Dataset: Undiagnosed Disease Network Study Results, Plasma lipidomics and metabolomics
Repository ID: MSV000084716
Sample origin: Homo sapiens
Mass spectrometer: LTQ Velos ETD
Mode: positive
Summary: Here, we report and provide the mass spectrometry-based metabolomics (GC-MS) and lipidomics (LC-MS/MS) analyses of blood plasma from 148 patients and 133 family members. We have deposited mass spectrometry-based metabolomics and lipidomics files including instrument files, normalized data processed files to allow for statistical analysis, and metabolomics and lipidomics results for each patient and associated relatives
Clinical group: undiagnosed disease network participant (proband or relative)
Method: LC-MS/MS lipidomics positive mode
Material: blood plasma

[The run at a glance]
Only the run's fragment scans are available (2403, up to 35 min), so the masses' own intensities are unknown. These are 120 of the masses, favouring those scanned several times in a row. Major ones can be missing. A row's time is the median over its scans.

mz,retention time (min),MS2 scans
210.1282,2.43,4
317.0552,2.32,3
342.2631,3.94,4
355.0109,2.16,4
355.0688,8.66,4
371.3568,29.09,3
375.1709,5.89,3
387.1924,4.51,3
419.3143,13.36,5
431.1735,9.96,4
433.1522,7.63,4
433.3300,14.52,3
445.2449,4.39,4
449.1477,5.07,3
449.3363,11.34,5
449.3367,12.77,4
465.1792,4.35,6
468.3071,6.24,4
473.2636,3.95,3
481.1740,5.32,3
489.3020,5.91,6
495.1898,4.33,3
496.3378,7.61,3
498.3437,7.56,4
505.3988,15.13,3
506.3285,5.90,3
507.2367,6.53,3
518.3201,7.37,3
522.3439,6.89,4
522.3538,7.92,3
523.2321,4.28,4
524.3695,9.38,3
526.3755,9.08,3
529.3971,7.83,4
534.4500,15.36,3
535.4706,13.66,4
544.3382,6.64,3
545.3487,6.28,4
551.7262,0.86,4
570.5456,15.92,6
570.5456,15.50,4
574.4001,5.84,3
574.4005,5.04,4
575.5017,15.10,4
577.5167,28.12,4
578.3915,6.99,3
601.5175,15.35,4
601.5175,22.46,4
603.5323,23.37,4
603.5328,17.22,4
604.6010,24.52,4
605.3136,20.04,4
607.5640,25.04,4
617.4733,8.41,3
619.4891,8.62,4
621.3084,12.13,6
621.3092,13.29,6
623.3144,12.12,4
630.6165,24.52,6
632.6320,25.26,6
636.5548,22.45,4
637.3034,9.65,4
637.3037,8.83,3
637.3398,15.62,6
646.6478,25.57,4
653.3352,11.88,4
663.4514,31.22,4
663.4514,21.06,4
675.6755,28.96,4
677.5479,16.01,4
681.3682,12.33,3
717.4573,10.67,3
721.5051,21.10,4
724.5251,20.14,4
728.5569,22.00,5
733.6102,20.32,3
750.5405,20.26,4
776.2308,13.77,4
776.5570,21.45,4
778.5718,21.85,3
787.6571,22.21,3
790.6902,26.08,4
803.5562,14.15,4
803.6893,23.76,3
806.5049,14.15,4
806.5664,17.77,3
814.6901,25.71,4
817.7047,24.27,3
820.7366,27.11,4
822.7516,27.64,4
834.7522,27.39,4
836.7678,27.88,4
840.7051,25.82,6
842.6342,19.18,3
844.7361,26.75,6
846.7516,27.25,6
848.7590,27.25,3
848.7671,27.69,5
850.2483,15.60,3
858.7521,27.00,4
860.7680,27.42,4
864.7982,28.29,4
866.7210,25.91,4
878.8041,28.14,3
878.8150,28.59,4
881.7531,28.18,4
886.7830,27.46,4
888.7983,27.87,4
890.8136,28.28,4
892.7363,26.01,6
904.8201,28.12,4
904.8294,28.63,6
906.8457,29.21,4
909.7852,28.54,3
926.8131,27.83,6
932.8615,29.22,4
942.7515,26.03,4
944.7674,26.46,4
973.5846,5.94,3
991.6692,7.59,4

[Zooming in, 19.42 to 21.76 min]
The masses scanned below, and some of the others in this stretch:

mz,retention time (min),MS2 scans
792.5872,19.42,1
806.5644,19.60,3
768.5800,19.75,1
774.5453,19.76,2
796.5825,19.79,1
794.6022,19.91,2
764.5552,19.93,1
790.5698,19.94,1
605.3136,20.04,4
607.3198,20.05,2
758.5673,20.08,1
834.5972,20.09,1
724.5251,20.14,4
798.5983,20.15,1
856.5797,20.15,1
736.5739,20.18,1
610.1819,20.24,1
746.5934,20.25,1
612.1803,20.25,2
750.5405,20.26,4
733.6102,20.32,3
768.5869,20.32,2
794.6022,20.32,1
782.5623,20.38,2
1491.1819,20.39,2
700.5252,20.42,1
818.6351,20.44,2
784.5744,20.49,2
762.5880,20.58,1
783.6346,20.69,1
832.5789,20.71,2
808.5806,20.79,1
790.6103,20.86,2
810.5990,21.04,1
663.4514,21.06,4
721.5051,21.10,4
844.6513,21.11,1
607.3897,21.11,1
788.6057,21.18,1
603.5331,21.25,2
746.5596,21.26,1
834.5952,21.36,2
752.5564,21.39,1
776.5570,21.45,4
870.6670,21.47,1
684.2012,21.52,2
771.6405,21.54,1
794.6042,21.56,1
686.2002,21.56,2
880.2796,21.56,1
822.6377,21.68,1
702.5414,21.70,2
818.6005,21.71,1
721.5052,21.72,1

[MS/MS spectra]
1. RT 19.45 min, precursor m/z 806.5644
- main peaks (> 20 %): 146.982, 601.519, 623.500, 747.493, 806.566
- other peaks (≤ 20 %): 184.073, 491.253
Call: Assigned ions: 747.493 C41H73NaO8P+, 601.519 C39H69O4+, 146.982 C2H5NaO4P+. Probably PC 36:3, C44H82NO8P, as [M+Na]+. (p = 0.84)

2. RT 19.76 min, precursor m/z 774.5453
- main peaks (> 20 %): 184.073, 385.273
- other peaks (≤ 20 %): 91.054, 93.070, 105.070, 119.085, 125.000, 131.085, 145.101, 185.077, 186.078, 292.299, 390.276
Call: Composition C45H77NO7P+; not identified further. (p = 0.99) Likely class: Glycerophospholipids.

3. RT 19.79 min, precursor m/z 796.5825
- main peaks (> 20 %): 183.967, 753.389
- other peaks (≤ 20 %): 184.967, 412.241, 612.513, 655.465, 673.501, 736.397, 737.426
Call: Tentative composition C45H83NO8P+. Much of the strong signal is not assigned to this ion.

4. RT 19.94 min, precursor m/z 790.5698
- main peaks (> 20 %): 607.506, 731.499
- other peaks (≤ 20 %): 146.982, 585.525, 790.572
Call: Assigned ions: 731.499 C41H73NaO7P+, 585.525 C39H69O3+, 146.982 C2H5NaO4P+. C44H82NNaO7P+; most likely C44H82NO7P as [M+Na]+. No structure assigned. (p = 0.77) Likely class: Glycerophospholipids.

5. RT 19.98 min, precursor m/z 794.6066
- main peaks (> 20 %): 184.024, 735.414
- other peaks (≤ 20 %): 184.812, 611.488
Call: Tentative composition C46H85NO7P+. This scan alone may not settle the call.

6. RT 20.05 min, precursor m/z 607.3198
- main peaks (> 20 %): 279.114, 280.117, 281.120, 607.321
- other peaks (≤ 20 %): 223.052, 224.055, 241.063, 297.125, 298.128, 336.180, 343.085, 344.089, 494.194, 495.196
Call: Tentative composition C33H51O6P2+. The selected precursor is its M+2 isotope peak.

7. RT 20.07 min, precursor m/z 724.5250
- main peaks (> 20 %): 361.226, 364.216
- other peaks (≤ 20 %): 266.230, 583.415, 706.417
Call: Tentative composition C41H75NO7P+. (p = 0.82) Likely class: Glycerophospholipids. This scan alone may not settle the call.

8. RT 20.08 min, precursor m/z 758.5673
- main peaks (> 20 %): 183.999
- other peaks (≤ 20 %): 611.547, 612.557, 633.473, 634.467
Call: Tentative composition C42H81NO8P+. This scan alone may not settle the call.

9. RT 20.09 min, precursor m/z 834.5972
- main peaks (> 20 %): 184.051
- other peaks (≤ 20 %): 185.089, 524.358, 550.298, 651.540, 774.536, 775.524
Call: Tentative composition C48H85NO8P+. This scan alone may not settle the call. (p = 0.74)

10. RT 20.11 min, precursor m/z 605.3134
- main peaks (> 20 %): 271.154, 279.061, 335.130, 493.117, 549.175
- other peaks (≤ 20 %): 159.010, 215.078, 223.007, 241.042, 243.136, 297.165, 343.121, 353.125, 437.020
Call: Composition C33H51O6P2+; not identified further. This scan alone may not settle the call.

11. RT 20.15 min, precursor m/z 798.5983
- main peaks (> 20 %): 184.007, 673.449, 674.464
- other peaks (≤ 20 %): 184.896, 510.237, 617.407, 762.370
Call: Composition C45H85NO8P+; not identified further. (p = 0.96) Likely class: Glycerophospholipids. This scan alone may not settle the call.

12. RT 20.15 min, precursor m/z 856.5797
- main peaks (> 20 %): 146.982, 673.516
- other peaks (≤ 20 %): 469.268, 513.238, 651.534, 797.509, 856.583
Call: Assigned product ions: 797.509 C45H75NaO8P+, 651.534 C43H71O4+, 146.982 C2H5NaO4P+. Tentatively the lipid PC 40:6 (C48H84NO8P, [M+Na]+). (p = 0.61)

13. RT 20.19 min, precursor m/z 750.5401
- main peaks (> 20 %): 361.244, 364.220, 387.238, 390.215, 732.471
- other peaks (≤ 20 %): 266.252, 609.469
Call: Tentative composition C43H77NO7P+. This scan alone may not settle the call.

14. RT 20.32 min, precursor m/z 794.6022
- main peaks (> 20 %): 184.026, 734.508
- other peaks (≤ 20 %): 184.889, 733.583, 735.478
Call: Composition C46H85NO7P+; not identified further. This scan alone may not settle the call.

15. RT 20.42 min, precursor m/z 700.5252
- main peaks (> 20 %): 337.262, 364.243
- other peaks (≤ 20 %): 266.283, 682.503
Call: Tentative composition C39H75NO7P+. This scan alone may not settle the call.

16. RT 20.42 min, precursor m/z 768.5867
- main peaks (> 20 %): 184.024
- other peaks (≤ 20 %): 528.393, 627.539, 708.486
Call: Tentative composition C44H83NO7P+. This scan alone may not settle the call.

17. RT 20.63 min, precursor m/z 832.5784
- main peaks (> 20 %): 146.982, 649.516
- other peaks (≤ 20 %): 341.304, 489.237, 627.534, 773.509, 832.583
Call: Fragment formulas: 773.509 C43H75NaO8P+, 627.534 C41H71O4+, 146.982 C2H5NaO4P+. Tentatively the lipid PC 38:4 (C46H84NO8P, [M+Na]+). (p = 0.50)

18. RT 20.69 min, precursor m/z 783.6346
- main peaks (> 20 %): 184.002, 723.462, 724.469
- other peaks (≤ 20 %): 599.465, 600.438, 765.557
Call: Composition C45H88N2O6P+; not identified further. This scan alone may not settle the call.

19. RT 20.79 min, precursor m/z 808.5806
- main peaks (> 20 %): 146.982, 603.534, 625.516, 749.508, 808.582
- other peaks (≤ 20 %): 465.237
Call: Assigned ions: 749.508 C41H75NaO8P+, 146.982 C2H5NaO4P+. Tentative composition C44H84NNaO8P+. (p = 0.64) Likely class: Glycerophospholipids.

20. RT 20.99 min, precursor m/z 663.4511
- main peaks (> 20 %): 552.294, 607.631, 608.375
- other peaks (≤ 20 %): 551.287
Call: Composition C42H64O4P+; not identified further. This scan alone may not settle the call. Much of the strong signal is not assigned to this ion.

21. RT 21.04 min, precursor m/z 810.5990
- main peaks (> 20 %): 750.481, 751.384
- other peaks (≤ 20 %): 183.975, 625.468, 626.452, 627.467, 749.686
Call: Composition C46H85NO8P+; not identified further. This scan alone may not settle the call. Much of the strong signal is not assigned to this ion.

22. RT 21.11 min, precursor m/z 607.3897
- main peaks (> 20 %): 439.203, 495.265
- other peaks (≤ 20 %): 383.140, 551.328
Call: Assigned product ions: 495.265 C30H40O4P+, 439.203 C26H32O4P+. C38H56O4P+; most likely C38H55O4P as [M+H]+. No structure assigned. (p = 0.88). Likely class: Organic phosphoric acids and derivatives.
Possible structures for C38H55O4P [M+H]+ (probability):
- 16% CC(C)(C)c1ccc(OP(=O)(Oc2ccc(C(C)(C)C)cc2C(C)(C)C)Oc2ccc(C(C)(C)C)cc2C(C)(C)C)cc1 (in silico)
- 4% (2-tert-butylphenyl) bis(2,4-ditert-butylphenyl) phosphate, CC(C)(C)c1ccc(OP(=O)(Oc2ccccc2C(C)(C)C)Oc2ccc(C(C)(C)C)cc2C(C)(C)C)c(C(C)(C)C)c1
- 80% not listed

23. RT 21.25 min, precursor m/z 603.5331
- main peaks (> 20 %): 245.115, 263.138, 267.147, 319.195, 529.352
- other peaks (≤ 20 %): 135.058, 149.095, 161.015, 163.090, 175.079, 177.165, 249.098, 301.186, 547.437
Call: Tentative composition C39H71O4+. This scan alone may not settle the call. Much of the strong signal is not assigned to this ion.

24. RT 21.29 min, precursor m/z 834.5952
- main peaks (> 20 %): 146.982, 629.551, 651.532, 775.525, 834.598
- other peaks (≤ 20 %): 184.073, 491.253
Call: Tentative composition C46H86NNaO8P+. (p = 0.59) Likely class: Glycerophospholipids.

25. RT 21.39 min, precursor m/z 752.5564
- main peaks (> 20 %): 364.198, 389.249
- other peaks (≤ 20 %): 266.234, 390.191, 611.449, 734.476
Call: Tentative composition C43H79NO7P+. This scan alone may not settle the call.

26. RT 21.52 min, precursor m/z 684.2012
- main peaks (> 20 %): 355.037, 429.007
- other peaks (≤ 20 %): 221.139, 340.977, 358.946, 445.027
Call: Likely siloxane background ion. This scan alone may not settle the call. (p = 0.93)

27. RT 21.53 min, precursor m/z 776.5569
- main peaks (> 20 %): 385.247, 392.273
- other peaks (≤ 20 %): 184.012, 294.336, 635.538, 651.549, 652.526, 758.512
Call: Tentative composition C45H79NO7P+. This scan alone may not settle the call.

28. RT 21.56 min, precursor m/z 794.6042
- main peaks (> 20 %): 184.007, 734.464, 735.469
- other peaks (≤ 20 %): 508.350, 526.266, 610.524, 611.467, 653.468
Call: Tentatively the lipid PC 38:3 (C46H86NO8P, [M+H-H2O]+). Much of the strong signal is not assigned to this ion.

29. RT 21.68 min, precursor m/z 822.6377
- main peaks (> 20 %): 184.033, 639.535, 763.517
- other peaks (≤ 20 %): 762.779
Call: Tentative composition C48H89NO7P+. This scan alone may not settle the call. Much of the strong signal is not assigned to this ion.

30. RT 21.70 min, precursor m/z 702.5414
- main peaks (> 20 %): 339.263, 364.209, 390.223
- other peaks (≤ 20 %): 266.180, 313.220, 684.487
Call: Composition C39H77NO7P+; not identified further. This scan alone may not settle the call.

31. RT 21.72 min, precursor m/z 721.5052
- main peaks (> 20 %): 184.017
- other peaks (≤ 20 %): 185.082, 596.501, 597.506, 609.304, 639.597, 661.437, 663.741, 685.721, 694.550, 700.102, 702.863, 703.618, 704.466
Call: Tentative composition C38H73O12+. This scan alone may not settle the call.

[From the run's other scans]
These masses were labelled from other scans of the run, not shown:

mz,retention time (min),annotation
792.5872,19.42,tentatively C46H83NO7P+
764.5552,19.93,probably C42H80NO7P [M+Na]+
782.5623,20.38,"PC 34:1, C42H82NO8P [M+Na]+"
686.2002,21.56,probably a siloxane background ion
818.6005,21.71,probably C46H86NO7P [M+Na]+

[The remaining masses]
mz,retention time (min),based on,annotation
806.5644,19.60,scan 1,"likely PC 36:3, C44H82NO8P [M+Na]+"
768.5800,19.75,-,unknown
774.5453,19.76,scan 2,C45H77NO7P+
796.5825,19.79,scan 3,tentatively C45H83NO8P+ (the spectrum may be mixed)
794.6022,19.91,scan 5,tentatively C46H85NO7P+
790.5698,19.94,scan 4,probably C44H82NO7P [M+Na]+
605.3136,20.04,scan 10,probably C33H51O6P2+
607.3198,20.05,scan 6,perhaps an isotope peak of C33H51O6P2+
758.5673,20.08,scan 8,tentatively C42H81NO8P+
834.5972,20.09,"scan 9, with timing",probably [M+H]+ of the molecule that gives 856.5797 (tentatively PC 40:6)
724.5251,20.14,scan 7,tentatively C41H75NO7P+
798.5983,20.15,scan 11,probably C45H85NO8P+
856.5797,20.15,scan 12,"tentatively PC 40:6, C48H84NO8P [M+Na]+"
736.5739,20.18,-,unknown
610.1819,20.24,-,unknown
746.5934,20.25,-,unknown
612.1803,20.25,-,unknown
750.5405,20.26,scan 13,tentatively C43H77NO7P+
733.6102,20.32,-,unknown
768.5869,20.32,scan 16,tentatively C44H83NO7P+
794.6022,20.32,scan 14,probably C46H85NO7P+
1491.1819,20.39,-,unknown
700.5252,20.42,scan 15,tentatively C39H75NO7P+
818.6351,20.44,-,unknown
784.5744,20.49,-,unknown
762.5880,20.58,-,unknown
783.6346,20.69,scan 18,probably C45H88N2O6P+
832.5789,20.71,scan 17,"tentatively PC 38:4, C46H84NO8P [M+Na]+"
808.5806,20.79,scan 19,tentatively C44H84NNaO8P+
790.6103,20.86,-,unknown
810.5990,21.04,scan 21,probably C46H85NO8P+ (the spectrum may be mixed)
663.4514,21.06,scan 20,probably C42H64O4P+ (the spectrum may be mixed)
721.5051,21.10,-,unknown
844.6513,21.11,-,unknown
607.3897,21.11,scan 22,probably C38H55O4P [M+H]+
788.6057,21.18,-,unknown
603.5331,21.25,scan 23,tentatively C39H71O4+ (the spectrum may be mixed)
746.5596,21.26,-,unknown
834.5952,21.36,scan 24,tentatively C46H86NNaO8P+
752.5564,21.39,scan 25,tentatively C43H79NO7P+
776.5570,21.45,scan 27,tentatively C45H79NO7P+
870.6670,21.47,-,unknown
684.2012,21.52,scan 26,probably a siloxane background ion
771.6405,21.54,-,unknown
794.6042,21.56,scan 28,"tentatively PC 38:3, C46H86NO8P [M+H-H2O]+ (the spectrum may be mixed)"
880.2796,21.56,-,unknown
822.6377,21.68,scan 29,tentatively C48H89NO7P+ (the spectrum may be mixed)
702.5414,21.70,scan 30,probably C39H77NO7P+
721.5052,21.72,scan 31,tentatively C38H73O12+

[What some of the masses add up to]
- At 20.15 min, 2 masses probably come from one molecule, tentatively PC 40:6 (C48H84NO8P): 856.5797 [M+Na]+ and 834.5972 [M+H]+.